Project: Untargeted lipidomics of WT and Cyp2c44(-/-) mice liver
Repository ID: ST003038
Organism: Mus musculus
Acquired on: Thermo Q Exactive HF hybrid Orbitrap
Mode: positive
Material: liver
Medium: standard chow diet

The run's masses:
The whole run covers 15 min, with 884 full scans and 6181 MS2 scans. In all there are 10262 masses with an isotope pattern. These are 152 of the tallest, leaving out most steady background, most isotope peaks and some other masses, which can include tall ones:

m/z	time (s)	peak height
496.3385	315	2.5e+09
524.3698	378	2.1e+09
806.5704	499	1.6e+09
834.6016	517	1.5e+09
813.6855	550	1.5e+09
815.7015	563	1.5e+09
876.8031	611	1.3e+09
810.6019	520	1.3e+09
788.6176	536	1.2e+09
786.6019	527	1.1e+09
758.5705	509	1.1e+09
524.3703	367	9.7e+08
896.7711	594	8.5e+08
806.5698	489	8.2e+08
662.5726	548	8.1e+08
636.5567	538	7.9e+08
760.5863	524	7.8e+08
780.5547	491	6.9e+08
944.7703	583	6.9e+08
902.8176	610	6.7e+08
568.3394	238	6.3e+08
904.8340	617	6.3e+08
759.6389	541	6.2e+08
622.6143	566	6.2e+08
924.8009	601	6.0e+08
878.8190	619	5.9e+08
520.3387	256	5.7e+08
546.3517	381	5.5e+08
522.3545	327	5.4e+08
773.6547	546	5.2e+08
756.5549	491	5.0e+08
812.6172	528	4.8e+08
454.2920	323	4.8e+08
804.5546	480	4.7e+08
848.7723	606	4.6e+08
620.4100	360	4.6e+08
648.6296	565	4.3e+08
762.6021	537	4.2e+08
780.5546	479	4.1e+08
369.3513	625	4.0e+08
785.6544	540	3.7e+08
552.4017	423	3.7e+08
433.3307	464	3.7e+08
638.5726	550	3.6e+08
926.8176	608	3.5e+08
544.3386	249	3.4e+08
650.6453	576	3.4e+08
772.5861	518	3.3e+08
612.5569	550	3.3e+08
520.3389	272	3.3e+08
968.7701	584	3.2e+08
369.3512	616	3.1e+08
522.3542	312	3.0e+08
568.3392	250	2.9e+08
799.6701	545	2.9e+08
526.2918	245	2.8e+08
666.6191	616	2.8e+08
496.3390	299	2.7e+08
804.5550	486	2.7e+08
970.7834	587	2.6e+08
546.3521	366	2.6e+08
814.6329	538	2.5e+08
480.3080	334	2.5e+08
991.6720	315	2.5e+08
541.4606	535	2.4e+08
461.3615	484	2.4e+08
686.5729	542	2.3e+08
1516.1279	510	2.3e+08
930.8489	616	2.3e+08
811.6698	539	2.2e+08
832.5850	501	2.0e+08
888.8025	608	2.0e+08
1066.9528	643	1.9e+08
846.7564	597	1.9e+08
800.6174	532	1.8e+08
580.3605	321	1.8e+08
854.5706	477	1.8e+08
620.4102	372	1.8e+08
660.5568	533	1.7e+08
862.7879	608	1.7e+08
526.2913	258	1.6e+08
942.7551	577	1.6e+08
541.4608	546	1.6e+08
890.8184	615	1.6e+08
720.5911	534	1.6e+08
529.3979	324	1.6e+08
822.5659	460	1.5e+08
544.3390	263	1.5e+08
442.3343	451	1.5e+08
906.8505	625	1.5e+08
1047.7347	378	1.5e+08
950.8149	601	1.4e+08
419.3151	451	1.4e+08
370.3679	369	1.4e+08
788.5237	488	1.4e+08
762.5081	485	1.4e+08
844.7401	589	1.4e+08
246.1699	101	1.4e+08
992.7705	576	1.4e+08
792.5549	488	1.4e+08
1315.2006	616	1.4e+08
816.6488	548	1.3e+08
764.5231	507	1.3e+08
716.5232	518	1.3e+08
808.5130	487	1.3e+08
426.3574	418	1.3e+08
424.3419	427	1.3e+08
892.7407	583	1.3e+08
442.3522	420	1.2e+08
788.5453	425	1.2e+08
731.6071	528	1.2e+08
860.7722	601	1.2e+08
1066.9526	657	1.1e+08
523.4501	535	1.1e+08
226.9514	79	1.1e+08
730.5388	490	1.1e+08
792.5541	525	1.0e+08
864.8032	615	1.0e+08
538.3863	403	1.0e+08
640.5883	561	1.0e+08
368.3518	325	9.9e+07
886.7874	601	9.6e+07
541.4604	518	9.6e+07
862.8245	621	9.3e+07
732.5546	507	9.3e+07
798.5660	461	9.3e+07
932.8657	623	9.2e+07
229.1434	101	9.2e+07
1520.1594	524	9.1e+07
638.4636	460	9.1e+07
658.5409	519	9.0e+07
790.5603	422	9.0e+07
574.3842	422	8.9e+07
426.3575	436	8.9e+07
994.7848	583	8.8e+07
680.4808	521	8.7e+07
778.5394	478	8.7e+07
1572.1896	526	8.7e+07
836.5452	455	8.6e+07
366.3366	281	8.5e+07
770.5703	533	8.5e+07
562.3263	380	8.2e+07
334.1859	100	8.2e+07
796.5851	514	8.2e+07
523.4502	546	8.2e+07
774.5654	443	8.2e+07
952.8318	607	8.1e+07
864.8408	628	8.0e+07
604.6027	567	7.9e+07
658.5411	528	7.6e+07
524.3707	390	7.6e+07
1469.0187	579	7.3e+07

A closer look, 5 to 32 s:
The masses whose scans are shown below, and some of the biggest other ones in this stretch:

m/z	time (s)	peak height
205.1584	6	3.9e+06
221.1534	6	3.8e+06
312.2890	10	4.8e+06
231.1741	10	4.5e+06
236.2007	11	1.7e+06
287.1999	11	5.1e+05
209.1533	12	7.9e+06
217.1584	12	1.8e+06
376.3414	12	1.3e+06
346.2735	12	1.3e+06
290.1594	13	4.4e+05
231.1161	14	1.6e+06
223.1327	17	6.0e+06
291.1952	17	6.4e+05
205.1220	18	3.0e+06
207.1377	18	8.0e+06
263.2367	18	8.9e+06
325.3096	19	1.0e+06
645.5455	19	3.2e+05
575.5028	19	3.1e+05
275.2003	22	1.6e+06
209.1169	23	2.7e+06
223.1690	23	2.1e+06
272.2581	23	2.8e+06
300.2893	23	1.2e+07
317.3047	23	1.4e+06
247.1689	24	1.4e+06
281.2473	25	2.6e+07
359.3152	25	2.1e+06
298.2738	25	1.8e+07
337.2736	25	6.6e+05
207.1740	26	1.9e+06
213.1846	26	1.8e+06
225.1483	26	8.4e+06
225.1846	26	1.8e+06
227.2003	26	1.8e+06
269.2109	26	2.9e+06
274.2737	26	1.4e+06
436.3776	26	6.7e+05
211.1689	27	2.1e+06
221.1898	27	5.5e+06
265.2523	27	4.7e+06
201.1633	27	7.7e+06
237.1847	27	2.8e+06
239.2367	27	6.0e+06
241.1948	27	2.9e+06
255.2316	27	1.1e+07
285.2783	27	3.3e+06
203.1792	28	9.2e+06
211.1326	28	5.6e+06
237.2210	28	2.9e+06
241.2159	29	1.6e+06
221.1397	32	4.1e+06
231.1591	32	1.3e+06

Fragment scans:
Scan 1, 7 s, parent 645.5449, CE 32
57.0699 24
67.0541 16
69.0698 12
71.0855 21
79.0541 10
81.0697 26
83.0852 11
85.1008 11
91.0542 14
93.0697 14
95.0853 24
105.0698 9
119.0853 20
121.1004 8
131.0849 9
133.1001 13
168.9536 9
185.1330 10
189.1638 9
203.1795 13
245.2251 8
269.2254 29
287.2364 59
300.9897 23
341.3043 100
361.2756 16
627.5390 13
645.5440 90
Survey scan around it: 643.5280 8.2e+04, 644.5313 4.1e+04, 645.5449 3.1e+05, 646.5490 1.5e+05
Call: Ion C41H73O5+, likely [M+H]+ of C41H72O5; structure open. Likely class: Glycerolipids.
Peak formulas, by exact mass: m/z 57.0699 C4H9+ | m/z 67.0541 C5H7+ | m/z 69.0698 C5H9+ | m/z 71.0855 C5H11+ | m/z 79.0541 C6H7+ | m/z 81.0697 C6H9+ | m/z 83.0852 C6H11+ | m/z 85.1008 C6H13+ | m/z 91.0542 C7H7+ | m/z 93.0697 C7H9+ | m/z 95.0853 C7H11+ | m/z 105.0698 C8H9+ | m/z 119.0853 C9H11+ | m/z 131.0849 C10H11+ | m/z 133.1001 C10H13+ | m/z 185.1330 C14H17+ | m/z 189.1638 C14H21+ | m/z 203.1795 C15H23+ | m/z 245.2251 C18H29+ | m/z 269.2254 C20H29+ | m/z 287.2364 C20H31O+ | m/z 341.3043 C21H41O3+ | m/z 645.5440 C41H73O5+ precursor

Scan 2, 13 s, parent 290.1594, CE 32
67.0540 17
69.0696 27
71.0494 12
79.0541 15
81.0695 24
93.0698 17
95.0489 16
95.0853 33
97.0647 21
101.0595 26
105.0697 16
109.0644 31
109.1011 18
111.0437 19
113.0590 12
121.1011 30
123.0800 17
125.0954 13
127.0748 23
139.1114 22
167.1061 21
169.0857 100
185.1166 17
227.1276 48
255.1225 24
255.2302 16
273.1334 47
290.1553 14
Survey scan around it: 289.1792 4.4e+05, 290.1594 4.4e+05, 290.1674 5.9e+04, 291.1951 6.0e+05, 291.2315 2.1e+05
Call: Best ion formula, uncertain: C13H24NO6+. The spectrum may be mixed.
Peak formulas, by exact mass: m/z 67.0540 C5H7+ | m/z 69.0696 C5H9+ | m/z 71.0494 C4H7O+ | m/z 79.0541 C6H7+ | m/z 81.0695 C6H9+ | m/z 93.0698 C7H9+ (C6H15NO6 lost) | m/z 95.0489 C6H7O+ (C7H17NO5 lost) | m/z 95.0853 C7H11+ (C6H13NO6 lost) | m/z 97.0647 C6H9O+ (C7H15NO5 lost) | m/z 101.0595 C5H9O2+ (C8H15NO4 lost) | m/z 105.0697 C8H9+ | m/z 109.0644 C7H9O+ (C6H15NO5 lost) | m/z 109.1011 C8H13+ (C5H11NO6 lost) | m/z 111.0437 C6H7O2+ (C7H17NO4 lost) | m/z 113.0590 C6H9O2+ (C7H15NO4 lost) | m/z 125.0954 C8H13O+ (C5H11NO5 lost) | m/z 127.0748 C7H11O2+ (C6H13NO4 lost) | m/z 139.1114 C9H15O+ (C4H9NO5 lost) | m/z 167.1061 C10H15O2+ (C3H9NO4 lost) | m/z 169.0857 C9H13O3+ (C4H11NO3 lost) | m/z 185.1166 C10H17O3+ (C3H7NO3 lost) | m/z 227.1276 C12H19O4+ (CH5NO2 lost) | m/z 255.1225 C13H19O5+ (H2O + NH3 lost) | m/z 273.1334 C13H21O6+ (NH3 lost)

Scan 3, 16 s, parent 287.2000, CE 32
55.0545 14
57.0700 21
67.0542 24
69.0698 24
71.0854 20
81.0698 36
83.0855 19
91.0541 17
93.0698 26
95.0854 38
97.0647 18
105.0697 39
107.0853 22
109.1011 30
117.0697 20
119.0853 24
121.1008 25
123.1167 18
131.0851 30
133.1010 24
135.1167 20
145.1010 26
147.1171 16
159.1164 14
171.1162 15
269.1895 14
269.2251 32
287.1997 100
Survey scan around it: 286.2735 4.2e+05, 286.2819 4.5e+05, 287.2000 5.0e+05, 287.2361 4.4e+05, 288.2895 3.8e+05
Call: Ion formula C19H27O2+; adduct and structure open.
Peak formulas, by exact mass: m/z 55.0545 C4H7+ | m/z 57.0700 C4H9+ | m/z 67.0542 C5H7+ | m/z 69.0698 C5H9+ | m/z 71.0854 C5H11+ | m/z 81.0698 C6H9+ | m/z 83.0855 C6H11+ | m/z 91.0541 C7H7+ (C12H20O2 lost) | m/z 93.0698 C7H9+ (C12H18O2 lost) | m/z 95.0854 C7H11+ (C12H16O2 lost) | m/z 97.0647 C6H9O+ (C13H18O lost) | m/z 105.0697 C8H9+ (C11H18O2 lost) | m/z 107.0853 C8H11+ (C11H16O2 lost) | m/z 109.1011 C8H13+ (C11H14O2 lost) | m/z 117.0697 C9H9+ (C10H18O2 lost) | m/z 119.0853 C9H11+ (C10H16O2 lost) | m/z 131.0851 C10H11+ (C9H16O2 lost) | m/z 133.1010 C10H13+ (C9H14O2 lost) | m/z 135.1167 C10H15+ (C9H12O2 lost) | m/z 145.1010 C11H13+ (C8H14O2 lost) | m/z 147.1171 C11H15+ (C8H12O2 lost) | m/z 159.1164 C12H15+ (C7H12O2 lost) | m/z 171.1162 C13H15+ (C6H12O2 lost) | m/z 269.1895 C19H25O+ (H2O lost) | m/z 287.1997 C19H27O2+ precursor

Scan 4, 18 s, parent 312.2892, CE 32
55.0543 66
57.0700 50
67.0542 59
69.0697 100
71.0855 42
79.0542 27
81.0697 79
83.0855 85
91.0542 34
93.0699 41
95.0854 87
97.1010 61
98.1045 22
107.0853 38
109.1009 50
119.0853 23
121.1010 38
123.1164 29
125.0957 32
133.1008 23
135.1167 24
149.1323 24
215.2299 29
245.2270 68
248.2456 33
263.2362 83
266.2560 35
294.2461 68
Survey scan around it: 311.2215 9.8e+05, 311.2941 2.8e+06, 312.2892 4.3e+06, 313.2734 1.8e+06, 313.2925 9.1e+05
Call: A weak lead: FA 18:2 methyl ester, C19H34O2, [M+NH4]+.
Peak formulas, by exact mass: m/z 55.0543 C4H7+ | m/z 57.0700 C4H9+ | m/z 67.0542 C5H7+ | m/z 69.0697 C5H9+ | m/z 71.0855 C5H11+ | m/z 79.0542 C6H7+ | m/z 81.0697 C6H9+ | m/z 83.0855 C6H11+ | m/z 91.0542 C7H7+ | m/z 93.0699 C7H9+ | m/z 95.0854 C7H11+ | m/z 97.1010 C7H13+ | m/z 107.0853 C8H11+ | m/z 109.1009 C8H13+ | m/z 119.0853 C9H11+ | m/z 125.0957 C8H13O+ (C11H25NO lost) | m/z 133.1008 C10H13+ | m/z 135.1167 C10H15+ | m/z 149.1323 C11H17+ | m/z 245.2270 C18H29+ | m/z 263.2362 C18H31O+

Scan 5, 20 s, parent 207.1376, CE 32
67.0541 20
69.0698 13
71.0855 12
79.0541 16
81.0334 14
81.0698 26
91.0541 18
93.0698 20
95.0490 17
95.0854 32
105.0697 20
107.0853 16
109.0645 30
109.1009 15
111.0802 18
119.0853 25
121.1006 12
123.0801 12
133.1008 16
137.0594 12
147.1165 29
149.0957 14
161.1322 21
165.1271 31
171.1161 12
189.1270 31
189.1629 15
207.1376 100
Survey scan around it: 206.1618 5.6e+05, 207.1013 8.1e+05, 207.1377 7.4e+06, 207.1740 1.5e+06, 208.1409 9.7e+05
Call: Ion formula C13H19O2+; adduct and structure open.
Peak formulas, by exact mass: m/z 67.0541 C5H7+ (C8H12O2 lost) | m/z 69.0698 C5H9+ (C8H10O2 lost) | m/z 71.0855 C5H11+ (C8H8O2 lost) | m/z 79.0541 C6H7+ (C7H12O2 lost) | m/z 81.0334 C5H5O+ (C8H14O lost) | m/z 81.0698 C6H9+ (C7H10O2 lost) | m/z 91.0541 C7H7+ (C6H12O2 lost) | m/z 93.0698 C7H9+ (C6H10O2 lost) | m/z 95.0490 C6H7O+ (C7H12O lost) | m/z 95.0854 C7H11+ (C6H8O2 lost) | m/z 105.0697 C8H9+ (C5H10O2 lost) | m/z 107.0853 C8H11+ (C5H8O2 lost) | m/z 109.0645 C7H9O+ (C6H10O lost) | m/z 109.1009 C8H13+ (C5H6O2 lost) | m/z 111.0802 C7H11O+ (C6H8O lost) | m/z 119.0853 C9H11+ (C4H8O2 lost) | m/z 133.1008 C10H13+ (C3H6O2 lost) | m/z 137.0594 C8H9O2+ (C5H10 lost) | m/z 147.1165 C11H15+ (C2H4O2 lost) | m/z 149.0957 C10H13O+ (C3H6O lost) | m/z 161.1322 C12H17+ (CH2O2 lost) | m/z 165.1271 C11H17O+ (C2H2O lost) | m/z 171.1161 C13H15+ (2 H2O lost) | m/z 189.1270 C13H17O+ (H2O lost) | m/z 207.1376 C13H19O2+ precursor

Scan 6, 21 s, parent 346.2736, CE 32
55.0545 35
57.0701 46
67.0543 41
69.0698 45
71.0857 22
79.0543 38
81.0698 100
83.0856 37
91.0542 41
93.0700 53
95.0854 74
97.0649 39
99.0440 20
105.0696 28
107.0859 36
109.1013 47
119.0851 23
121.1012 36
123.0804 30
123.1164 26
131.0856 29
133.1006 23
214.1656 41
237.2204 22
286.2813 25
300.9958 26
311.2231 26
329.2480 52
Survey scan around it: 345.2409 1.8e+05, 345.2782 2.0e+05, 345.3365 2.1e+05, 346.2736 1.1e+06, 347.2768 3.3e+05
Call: Losses from the precursor: NH3 to 329.2480. Low-mass fragments fit 133.1006 C10H13+, 131.0856 C10H11+, 119.0851 C9H11+, 109.1013 C8H13+, 107.0859 C8H11+, 105.0696 C8H9+, 97.0649 C6H9O+, 95.0854 C7H11+, 93.0700 C7H9+, 91.0542 C7H7+, 83.0856 C6H11+, 81.0698 C6H9+, 79.0543 C6H7+, 71.0857 C5H11+, 69.0698 C5H9+, 67.0543 C5H7+, 57.0701 C4H9+, 55.0545 C4H7+.

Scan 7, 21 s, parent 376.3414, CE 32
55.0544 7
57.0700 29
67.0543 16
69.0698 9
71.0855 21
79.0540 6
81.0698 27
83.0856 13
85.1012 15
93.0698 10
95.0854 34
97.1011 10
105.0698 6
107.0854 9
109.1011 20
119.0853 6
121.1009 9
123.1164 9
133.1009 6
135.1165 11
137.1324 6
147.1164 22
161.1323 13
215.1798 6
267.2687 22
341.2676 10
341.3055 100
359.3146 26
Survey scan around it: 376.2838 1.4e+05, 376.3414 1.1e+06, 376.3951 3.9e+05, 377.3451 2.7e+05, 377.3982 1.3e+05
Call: Lipid MG 18:0 (C21H42O4, [M+NH4]+); chains and positions are not fixed.
Peak formulas, by exact mass: m/z 55.0544 C4H7+ | m/z 57.0700 C4H9+ | m/z 67.0543 C5H7+ | m/z 69.0698 C5H9+ | m/z 71.0855 C5H11+ | m/z 79.0540 C6H7+ | m/z 81.0698 C6H9+ | m/z 83.0856 C6H11+ | m/z 85.1012 C6H13+ | m/z 93.0698 C7H9+ | m/z 95.0854 C7H11+ | m/z 97.1011 C7H13+ | m/z 105.0698 C8H9+ | m/z 107.0854 C8H11+ | m/z 109.1011 C8H13+ | m/z 119.0853 C9H11+ | m/z 133.1009 C10H13+ | m/z 135.1165 C10H15+ | m/z 137.1324 C10H17+ | m/z 147.1164 C11H15+ | m/z 161.1323 C12H17+ | m/z 267.2687 C18H35O+ | m/z 341.3055 C21H41O3+ (H2O + NH3 lost) | m/z 359.3146 C21H43O4+ (NH3 lost)

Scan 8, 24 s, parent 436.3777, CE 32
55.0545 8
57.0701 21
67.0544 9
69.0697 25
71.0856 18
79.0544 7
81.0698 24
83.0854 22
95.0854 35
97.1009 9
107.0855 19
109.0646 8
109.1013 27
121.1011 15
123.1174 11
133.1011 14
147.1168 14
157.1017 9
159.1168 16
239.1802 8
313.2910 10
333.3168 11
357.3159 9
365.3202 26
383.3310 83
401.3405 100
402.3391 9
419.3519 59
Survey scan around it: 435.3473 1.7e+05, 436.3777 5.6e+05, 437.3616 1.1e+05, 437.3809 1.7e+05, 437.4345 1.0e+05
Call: Ion C27H50NO3+, likely [M+NH4]+ of C27H46O3; structure open.
Peak formulas, by exact mass: m/z 55.0545 C4H7+ | m/z 57.0701 C4H9+ | m/z 67.0544 C5H7+ | m/z 69.0697 C5H9+ | m/z 71.0856 C5H11+ | m/z 79.0544 C6H7+ | m/z 81.0698 C6H9+ | m/z 83.0854 C6H11+ | m/z 95.0854 C7H11+ | m/z 97.1009 C7H13+ | m/z 107.0855 C8H11+ | m/z 109.0646 C7H9O+ | m/z 109.1013 C8H13+ | m/z 133.1011 C10H13+ | m/z 147.1168 C11H15+ | m/z 157.1017 C12H13+ | m/z 159.1168 C12H15+ | m/z 239.1802 C18H23+ | m/z 333.3168 C23H41O+ (C4H9NO2 lost) | m/z 357.3159 C25H41O+ | m/z 365.3202 C27H41+ | m/z 383.3310 C27H43O+ (2 H2O + NH3 lost) | m/z 401.3405 C27H45O2+ (H2O + NH3 lost) | m/z 419.3519 C27H47O3+ (NH3 lost)

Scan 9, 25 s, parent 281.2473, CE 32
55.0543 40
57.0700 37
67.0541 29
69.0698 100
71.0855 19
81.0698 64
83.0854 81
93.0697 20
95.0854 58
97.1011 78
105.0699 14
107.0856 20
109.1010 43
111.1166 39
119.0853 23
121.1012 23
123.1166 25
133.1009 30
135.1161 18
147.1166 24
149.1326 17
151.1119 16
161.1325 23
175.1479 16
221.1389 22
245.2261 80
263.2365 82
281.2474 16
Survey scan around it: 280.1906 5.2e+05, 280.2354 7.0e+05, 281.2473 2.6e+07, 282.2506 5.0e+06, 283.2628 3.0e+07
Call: Ion formula C18H33O2+; adduct and structure open. Likely class: Fatty Acyls.
Peak formulas, by exact mass: m/z 55.0543 C4H7+ | m/z 57.0700 C4H9+ | m/z 67.0541 C5H7+ | m/z 69.0698 C5H9+ | m/z 71.0855 C5H11+ | m/z 81.0698 C6H9+ | m/z 83.0854 C6H11+ (C12H22O2 lost) | m/z 93.0697 C7H9+ (C11H24O2 lost) | m/z 95.0854 C7H11+ (C11H22O2 lost) | m/z 97.1011 C7H13+ (C11H20O2 lost) | m/z 105.0699 C8H9+ | m/z 107.0856 C8H11+ (C10H22O2 lost) | m/z 109.1010 C8H13+ (C10H20O2 lost) | m/z 111.1166 C8H15+ (C10H18O2 lost) | m/z 119.0853 C9H11+ | m/z 133.1009 C10H13+ | m/z 135.1161 C10H15+ (C8H18O2 lost) | m/z 147.1166 C11H15+ | m/z 149.1326 C11H17+ (C7H16O2 lost) | m/z 151.1119 C10H15O+ (C8H18O lost) | m/z 245.2261 C18H29+ (2 H2O lost) | m/z 263.2365 C18H31O+ (H2O lost) | m/z 281.2474 C18H33O2+ precursor

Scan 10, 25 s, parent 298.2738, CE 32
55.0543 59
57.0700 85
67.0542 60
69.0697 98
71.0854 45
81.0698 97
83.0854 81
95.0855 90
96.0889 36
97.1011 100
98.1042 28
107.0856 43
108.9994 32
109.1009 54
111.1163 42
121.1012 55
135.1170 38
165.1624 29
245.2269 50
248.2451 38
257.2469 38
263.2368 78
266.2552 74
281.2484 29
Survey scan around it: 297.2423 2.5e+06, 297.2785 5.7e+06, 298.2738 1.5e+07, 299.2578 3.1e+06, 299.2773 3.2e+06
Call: Ion formula C18H36NO2+; adduct and structure open.
Peak formulas, by exact mass: m/z 55.0543 C4H7+ | m/z 57.0700 C4H9+ | m/z 67.0542 C5H7+ | m/z 69.0697 C5H9+ | m/z 71.0854 C5H11+ | m/z 81.0698 C6H9+ | m/z 83.0854 C6H11+ | m/z 95.0855 C7H11+ | m/z 97.1011 C7H13+ | m/z 107.0856 C8H11+ | m/z 109.1009 C8H13+ (C10H23NO2 lost) | m/z 111.1163 C8H15+ (C10H21NO2 lost) | m/z 135.1170 C10H15+ | m/z 245.2269 C18H29+ (2 H2O + NH3 lost) | m/z 257.2469 C16H33O2+ (C2H3N lost) | m/z 263.2368 C18H31O+ (H2O + NH3 lost) | m/z 281.2484 C18H33O2+ (NH3 lost)

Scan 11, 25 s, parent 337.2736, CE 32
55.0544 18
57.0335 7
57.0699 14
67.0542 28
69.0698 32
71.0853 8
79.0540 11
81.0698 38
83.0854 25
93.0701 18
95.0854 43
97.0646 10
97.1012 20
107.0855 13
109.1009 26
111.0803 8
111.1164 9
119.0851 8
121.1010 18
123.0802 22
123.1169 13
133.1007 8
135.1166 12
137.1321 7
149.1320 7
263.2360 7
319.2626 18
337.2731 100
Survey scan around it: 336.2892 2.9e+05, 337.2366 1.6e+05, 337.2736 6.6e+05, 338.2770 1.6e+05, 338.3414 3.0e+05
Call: Ion formula C21H37O3+; adduct and structure open.
Peak formulas, by exact mass: m/z 55.0544 C4H7+ | m/z 57.0335 C3H5O+ | m/z 57.0699 C4H9+ | m/z 67.0542 C5H7+ | m/z 69.0698 C5H9+ | m/z 71.0853 C5H11+ | m/z 79.0540 C6H7+ | m/z 81.0698 C6H9+ | m/z 83.0854 C6H11+ | m/z 93.0701 C7H9+ | m/z 95.0854 C7H11+ | m/z 97.0646 C6H9O+ | m/z 97.1012 C7H13+ | m/z 107.0855 C8H11+ | m/z 109.1009 C8H13+ | m/z 111.0803 C7H11O+ | m/z 111.1164 C8H15+ | m/z 119.0851 C9H11+ | m/z 133.1007 C10H13+ | m/z 135.1166 C10H15+ | m/z 137.1321 C10H17+ | m/z 149.1320 C11H17+ (C10H20O3 lost) | m/z 263.2360 C18H31O+ (C3H6O2 lost) | m/z 319.2626 C21H35O2+ (H2O lost) | m/z 337.2731 C21H37O3+ precursor

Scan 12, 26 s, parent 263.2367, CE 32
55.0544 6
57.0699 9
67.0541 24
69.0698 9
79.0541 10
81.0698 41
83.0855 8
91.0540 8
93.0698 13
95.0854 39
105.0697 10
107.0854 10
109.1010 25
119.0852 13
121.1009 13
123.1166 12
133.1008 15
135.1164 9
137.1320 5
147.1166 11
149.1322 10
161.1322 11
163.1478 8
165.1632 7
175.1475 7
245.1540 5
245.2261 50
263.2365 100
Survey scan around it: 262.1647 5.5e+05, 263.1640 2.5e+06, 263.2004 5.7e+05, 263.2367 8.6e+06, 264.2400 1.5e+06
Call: Ion formula C18H31O+; adduct and structure open. Likely class: Fatty Acyls.
Peak formulas, by exact mass: m/z 55.0544 C4H7+ | m/z 57.0699 C4H9+ | m/z 67.0541 C5H7+ (C13H24O lost) | m/z 69.0698 C5H9+ (C13H22O lost) | m/z 79.0541 C6H7+ (C12H24O lost) | m/z 81.0698 C6H9+ (C12H22O lost) | m/z 83.0855 C6H11+ (C12H20O lost) | m/z 91.0540 C7H7+ (C11H24O lost) | m/z 93.0698 C7H9+ (C11H22O lost) | m/z 95.0854 C7H11+ (C11H20O lost) | m/z 105.0697 C8H9+ (C10H22O lost) | m/z 107.0854 C8H11+ (C10H20O lost) | m/z 109.1010 C8H13+ (C10H18O lost) | m/z 119.0852 C9H11+ (C9H20O lost) | m/z 133.1008 C10H13+ (C8H18O lost) | m/z 135.1164 C10H15+ (C8H16O lost) | m/z 137.1320 C10H17+ (C8H14O lost) | m/z 147.1166 C11H15+ (C7H16O lost) | m/z 149.1322 C11H17+ (C7H14O lost) | m/z 161.1322 C12H17+ (C6H14O lost) | m/z 163.1478 C12H19+ (C6H12O lost) | m/z 165.1632 C12H21+ (C6H10O lost) | m/z 175.1475 C13H19+ (C5H12O lost) | m/z 245.2261 C18H29+ (H2O lost) | m/z 263.2365 C18H31O+ precursor

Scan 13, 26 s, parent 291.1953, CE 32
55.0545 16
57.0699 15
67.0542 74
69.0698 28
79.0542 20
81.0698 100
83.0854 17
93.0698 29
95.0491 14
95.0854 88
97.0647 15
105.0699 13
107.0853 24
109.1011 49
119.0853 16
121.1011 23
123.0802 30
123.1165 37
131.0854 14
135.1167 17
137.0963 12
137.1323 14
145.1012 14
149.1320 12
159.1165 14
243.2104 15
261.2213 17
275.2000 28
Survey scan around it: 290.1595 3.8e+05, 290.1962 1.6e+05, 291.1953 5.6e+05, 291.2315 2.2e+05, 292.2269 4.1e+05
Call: Ion formula C18H27O3+; adduct and structure open.
Peak formulas, by exact mass: m/z 55.0545 C4H7+ | m/z 57.0699 C4H9+ | m/z 67.0542 C5H7+ | m/z 69.0698 C5H9+ | m/z 79.0542 C6H7+ | m/z 81.0698 C6H9+ | m/z 83.0854 C6H11+ | m/z 93.0698 C7H9+ (C11H18O3 lost) | m/z 95.0491 C6H7O+ (C12H20O2 lost) | m/z 95.0854 C7H11+ (C11H16O3 lost) | m/z 97.0647 C6H9O+ (C12H18O2 lost) | m/z 105.0699 C8H9+ (C10H18O3 lost) | m/z 107.0853 C8H11+ (C10H16O3 lost) | m/z 109.1011 C8H13+ (C10H14O3 lost) | m/z 119.0853 C9H11+ (C9H16O3 lost) | m/z 131.0854 C10H11+ (C8H16O3 lost) | m/z 135.1167 C10H15+ (C8H12O3 lost) | m/z 137.0963 C9H13O+ (C9H14O2 lost) | m/z 137.1323 C10H17+ (C8H10O3 lost) | m/z 145.1012 C11H13+ (C7H14O3 lost) | m/z 149.1320 C11H17+ (C7H10O3 lost) | m/z 159.1165 C12H15+ (C6H12O3 lost)

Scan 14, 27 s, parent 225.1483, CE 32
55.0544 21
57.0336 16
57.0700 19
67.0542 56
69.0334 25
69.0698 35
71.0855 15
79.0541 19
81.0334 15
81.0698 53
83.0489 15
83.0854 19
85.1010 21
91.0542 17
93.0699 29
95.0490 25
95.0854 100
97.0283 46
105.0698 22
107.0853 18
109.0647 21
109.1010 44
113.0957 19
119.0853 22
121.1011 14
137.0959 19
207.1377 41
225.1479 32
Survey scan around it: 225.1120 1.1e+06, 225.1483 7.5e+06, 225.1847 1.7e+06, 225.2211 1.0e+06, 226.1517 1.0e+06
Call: Ion formula C13H21O3+; adduct and structure open.
Peak formulas, by exact mass: m/z 55.0544 C4H7+ (C9H14O3 lost) | m/z 57.0336 C3H5O+ (C10H16O2 lost) | m/z 57.0700 C4H9+ (C9H12O3 lost) | m/z 67.0542 C5H7+ (C8H14O3 lost) | m/z 69.0334 C4H5O+ (C9H16O2 lost) | m/z 69.0698 C5H9+ (C8H12O3 lost) | m/z 71.0855 C5H11+ (C8H10O3 lost) | m/z 79.0541 C6H7+ (C7H14O3 lost) | m/z 81.0334 C5H5O+ (C8H16O2 lost) | m/z 81.0698 C6H9+ (C7H12O3 lost) | m/z 83.0489 C5H7O+ (C8H14O2 lost) | m/z 83.0854 C6H11+ (C7H10O3 lost) | m/z 85.1010 C6H13+ (C7H8O3 lost) | m/z 91.0542 C7H7+ (C6H14O3 lost) | m/z 93.0699 C7H9+ (C6H12O3 lost) | m/z 95.0490 C6H7O+ (C7H14O2 lost) | m/z 95.0854 C7H11+ (C6H10O3 lost) | m/z 97.0283 C5H5O2+ (C8H16O lost) | m/z 105.0698 C8H9+ (C5H12O3 lost) | m/z 107.0853 C8H11+ (C5H10O3 lost) | m/z 109.0647 C7H9O+ (C6H12O2 lost) | m/z 109.1010 C8H13+ (C5H8O3 lost) | m/z 113.0957 C7H13O+ (C6H8O2 lost) | m/z 119.0853 C9H11+ (C4H10O3 lost) | m/z 137.0959 C9H13O+ (C4H8O2 lost) | m/z 207.1377 C13H19O2+ (H2O lost) | m/z 225.1479 C13H21O3+ precursor

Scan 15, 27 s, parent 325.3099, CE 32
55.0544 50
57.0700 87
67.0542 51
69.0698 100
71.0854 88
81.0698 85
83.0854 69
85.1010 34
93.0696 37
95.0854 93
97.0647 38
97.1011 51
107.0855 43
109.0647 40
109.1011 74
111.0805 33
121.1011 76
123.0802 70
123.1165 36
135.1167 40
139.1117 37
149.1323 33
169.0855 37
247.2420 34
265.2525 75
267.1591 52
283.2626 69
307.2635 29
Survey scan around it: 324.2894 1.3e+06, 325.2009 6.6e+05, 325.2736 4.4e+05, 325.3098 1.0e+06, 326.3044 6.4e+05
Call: Ion formula C21H41O2+; adduct and structure open.
Peak formulas, by exact mass: m/z 55.0544 C4H7+ | m/z 57.0700 C4H9+ | m/z 67.0542 C5H7+ | m/z 69.0698 C5H9+ | m/z 71.0854 C5H11+ | m/z 81.0698 C6H9+ | m/z 83.0854 C6H11+ | m/z 85.1010 C6H13+ | m/z 93.0696 C7H9+ | m/z 95.0854 C7H11+ | m/z 97.0647 C6H9O+ | m/z 97.1011 C7H13+ | m/z 107.0855 C8H11+ | m/z 109.0647 C7H9O+ | m/z 109.1011 C8H13+ | m/z 111.0805 C7H11O+ | m/z 135.1167 C10H15+ | m/z 139.1117 C9H15O+ (C12H26O lost) | m/z 149.1323 C11H17+ | m/z 247.2420 C18H31+ | m/z 265.2525 C18H33O+ (C3H8O lost) | m/z 283.2626 C18H35O2+ (C3H6 lost)

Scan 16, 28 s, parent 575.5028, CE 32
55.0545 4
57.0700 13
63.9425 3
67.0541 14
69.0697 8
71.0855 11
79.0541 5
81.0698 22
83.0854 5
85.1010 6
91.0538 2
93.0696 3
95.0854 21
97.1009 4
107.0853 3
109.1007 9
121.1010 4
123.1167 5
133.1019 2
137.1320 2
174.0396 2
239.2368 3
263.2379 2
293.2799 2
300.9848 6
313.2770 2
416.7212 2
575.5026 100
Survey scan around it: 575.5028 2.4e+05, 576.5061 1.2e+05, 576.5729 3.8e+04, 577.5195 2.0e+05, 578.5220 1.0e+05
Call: Ion formula C37H67O4+; adduct and structure open. Likely class: Glycerolipids.
Peak formulas, by exact mass: m/z 55.0545 C4H7+ | m/z 57.0700 C4H9+ | m/z 67.0541 C5H7+ | m/z 69.0697 C5H9+ | m/z 71.0855 C5H11+ | m/z 79.0541 C6H7+ | m/z 81.0698 C6H9+ | m/z 83.0854 C6H11+ | m/z 85.1010 C6H13+ | m/z 91.0538 C7H7+ | m/z 93.0696 C7H9+ | m/z 95.0854 C7H11+ | m/z 97.1009 C7H13+ | m/z 107.0853 C8H11+ | m/z 109.1007 C8H13+ | m/z 133.1019 C10H13+ | m/z 137.1320 C10H17+ | m/z 239.2368 C16H31O+ | m/z 263.2379 C18H31O+ | m/z 575.5026 C37H67O4+ precursor

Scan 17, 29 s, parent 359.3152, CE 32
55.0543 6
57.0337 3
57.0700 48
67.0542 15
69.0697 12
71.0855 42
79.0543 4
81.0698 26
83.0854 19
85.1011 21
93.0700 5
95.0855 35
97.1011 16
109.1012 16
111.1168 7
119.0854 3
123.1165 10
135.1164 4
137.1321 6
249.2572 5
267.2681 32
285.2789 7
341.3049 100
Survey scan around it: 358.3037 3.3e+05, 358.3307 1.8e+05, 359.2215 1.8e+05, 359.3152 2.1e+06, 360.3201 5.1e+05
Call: Ion formula C21H43O4+; adduct and structure open. Likely class: Glycerolipids.
Peak formulas, by exact mass: m/z 55.0543 C4H7+ | m/z 57.0700 C4H9+ | m/z 67.0542 C5H7+ | m/z 69.0697 C5H9+ | m/z 71.0855 C5H11+ | m/z 81.0698 C6H9+ | m/z 83.0854 C6H11+ | m/z 85.1011 C6H13+ | m/z 93.0700 C7H9+ | m/z 95.0855 C7H11+ | m/z 97.1011 C7H13+ | m/z 109.1012 C8H13+ | m/z 111.1168 C8H15+ | m/z 137.1321 C10H17+ | m/z 249.2572 C18H33+ | m/z 267.2681 C18H35O+ (C3H8O3 lost) | m/z 285.2789 C18H37O2+ (C3H6O2 lost) | m/z 341.3049 C21H41O3+ (H2O lost)

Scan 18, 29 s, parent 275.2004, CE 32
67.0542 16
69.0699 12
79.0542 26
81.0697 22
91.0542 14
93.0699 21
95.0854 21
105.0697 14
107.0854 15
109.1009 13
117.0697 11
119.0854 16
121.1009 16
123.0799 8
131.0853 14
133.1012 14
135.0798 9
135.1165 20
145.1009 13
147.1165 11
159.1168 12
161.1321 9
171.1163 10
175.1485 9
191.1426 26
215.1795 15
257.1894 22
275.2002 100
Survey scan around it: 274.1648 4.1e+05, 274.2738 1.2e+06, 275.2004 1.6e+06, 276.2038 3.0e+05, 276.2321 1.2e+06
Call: Ion formula C18H27O2+; adduct and structure open.
Peak formulas, by exact mass: m/z 67.0542 C5H7+ | m/z 69.0699 C5H9+ | m/z 79.0542 C6H7+ (C12H20O2 lost) | m/z 81.0697 C6H9+ (C12H18O2 lost) | m/z 91.0542 C7H7+ (C11H20O2 lost) | m/z 93.0699 C7H9+ (C11H18O2 lost) | m/z 95.0854 C7H11+ (C11H16O2 lost) | m/z 105.0697 C8H9+ (C10H18O2 lost) | m/z 107.0854 C8H11+ (C10H16O2 lost) | m/z 109.1009 C8H13+ (C10H14O2 lost) | m/z 117.0697 C9H9+ (C9H18O2 lost) | m/z 119.0854 C9H11+ (C9H16O2 lost) | m/z 131.0853 C10H11+ (C8H16O2 lost) | m/z 133.1012 C10H13+ (C8H14O2 lost) | m/z 135.0798 C9H11O+ (C9H16O lost) | m/z 135.1165 C10H15+ (C8H12O2 lost) | m/z 145.1009 C11H13+ (C7H14O2 lost) | m/z 147.1165 C11H15+ (C7H12O2 lost) | m/z 159.1168 C12H15+ (C6H12O2 lost) | m/z 161.1321 C12H17+ (C6H10O2 lost) | m/z 171.1163 C13H15+ (C5H12O2 lost) | m/z 175.1485 C13H19+ (C5H8O2 lost) | m/z 191.1426 C13H19O+ (C5H8O lost) | m/z 215.1795 C16H23+ (C2H4O2 lost) | m/z 257.1894 C18H25O+ (H2O lost) | m/z 275.2002 C18H27O2+ precursor

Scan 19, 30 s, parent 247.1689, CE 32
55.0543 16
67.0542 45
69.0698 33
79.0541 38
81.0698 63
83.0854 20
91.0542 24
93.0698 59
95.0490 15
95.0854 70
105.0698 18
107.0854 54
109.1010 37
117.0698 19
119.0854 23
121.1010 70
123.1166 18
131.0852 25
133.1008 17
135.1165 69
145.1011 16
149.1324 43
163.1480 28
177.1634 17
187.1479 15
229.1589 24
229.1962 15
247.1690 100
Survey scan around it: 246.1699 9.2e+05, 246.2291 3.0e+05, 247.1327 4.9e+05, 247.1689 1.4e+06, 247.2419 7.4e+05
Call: Ion formula C16H23O2+; adduct and structure open.
Peak formulas, by exact mass: m/z 55.0543 C4H7+ (C12H16O2 lost) | m/z 67.0542 C5H7+ (C11H16O2 lost) | m/z 69.0698 C5H9+ (C11H14O2 lost) | m/z 79.0541 C6H7+ (C10H16O2 lost) | m/z 81.0698 C6H9+ (C10H14O2 lost) | m/z 83.0854 C6H11+ (C10H12O2 lost) | m/z 91.0542 C7H7+ (C9H16O2 lost) | m/z 93.0698 C7H9+ (C9H14O2 lost) | m/z 95.0490 C6H7O+ (C10H16O lost) | m/z 95.0854 C7H11+ (C9H12O2 lost) | m/z 105.0698 C8H9+ (C8H14O2 lost) | m/z 107.0854 C8H11+ (C8H12O2 lost) | m/z 109.1010 C8H13+ (C8H10O2 lost) | m/z 117.0698 C9H9+ (C7H14O2 lost) | m/z 119.0854 C9H11+ (C7H12O2 lost) | m/z 131.0852 C10H11+ (C6H12O2 lost) | m/z 133.1008 C10H13+ (C6H10O2 lost) | m/z 135.1165 C10H15+ (C6H8O2 lost) | m/z 145.1011 C11H13+ (C5H10O2 lost) | m/z 149.1324 C11H17+ (C5H6O2 lost) | m/z 163.1480 C12H19+ (C4H4O2 lost) | m/z 177.1634 C13H21+ (C3H2O2 lost) | m/z 187.1479 C14H19+ (C2H4O2 lost) | m/z 229.1589 C16H21O+ (H2O lost) | m/z 247.1690 C16H23O2+ precursor

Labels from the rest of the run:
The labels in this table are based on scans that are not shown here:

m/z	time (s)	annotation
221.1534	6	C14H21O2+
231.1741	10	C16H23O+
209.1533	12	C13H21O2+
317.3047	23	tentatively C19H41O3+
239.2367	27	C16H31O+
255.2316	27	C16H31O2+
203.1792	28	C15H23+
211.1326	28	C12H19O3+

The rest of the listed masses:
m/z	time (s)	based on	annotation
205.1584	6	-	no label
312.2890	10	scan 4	tentatively FA 18:2 methyl ester, C19H34O2 [M+NH4]+
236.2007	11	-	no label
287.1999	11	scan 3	C19H27O2+
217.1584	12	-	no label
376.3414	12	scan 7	MG 18:0, C21H42O4 [M+NH4]+
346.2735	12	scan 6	no label
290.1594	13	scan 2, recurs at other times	tentatively C13H24NO6+ (the spectrum may be mixed) (perhaps background, or a peak's tail)
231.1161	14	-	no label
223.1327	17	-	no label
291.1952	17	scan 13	C18H27O3+
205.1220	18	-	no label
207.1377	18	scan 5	C13H19O2+
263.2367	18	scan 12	C18H31O+
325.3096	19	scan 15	C21H41O2+
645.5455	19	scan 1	probably C41H72O5 [M+H]+
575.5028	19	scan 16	C37H67O4+
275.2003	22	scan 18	C18H27O2+
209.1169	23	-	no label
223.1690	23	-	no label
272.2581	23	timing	probably [M+NH4]+ of the molecule that gives 255.2316 (C16H30O2)
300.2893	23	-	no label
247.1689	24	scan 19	C16H23O2+
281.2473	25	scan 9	C18H33O2+
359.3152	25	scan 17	C21H43O4+
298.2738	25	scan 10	C18H36NO2+
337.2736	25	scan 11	C21H37O3+
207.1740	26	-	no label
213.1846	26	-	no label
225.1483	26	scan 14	C13H21O3+
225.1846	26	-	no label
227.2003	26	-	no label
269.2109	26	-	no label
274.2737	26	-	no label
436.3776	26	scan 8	probably C27H46O3 [M+NH4]+
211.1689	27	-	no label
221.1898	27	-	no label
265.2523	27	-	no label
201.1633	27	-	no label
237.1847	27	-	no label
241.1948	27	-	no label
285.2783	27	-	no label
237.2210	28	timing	probably [M+H-H2O]+ of the molecule that gives 255.2316 (C16H30O2)
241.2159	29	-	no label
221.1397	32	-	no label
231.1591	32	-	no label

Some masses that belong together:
- At 27 s, 3 masses probably come from one molecule, C16H30O2: 255.2316 [M+H]+, 272.2581 [M+NH4]+ and 237.2210 [M+H-H2O]+.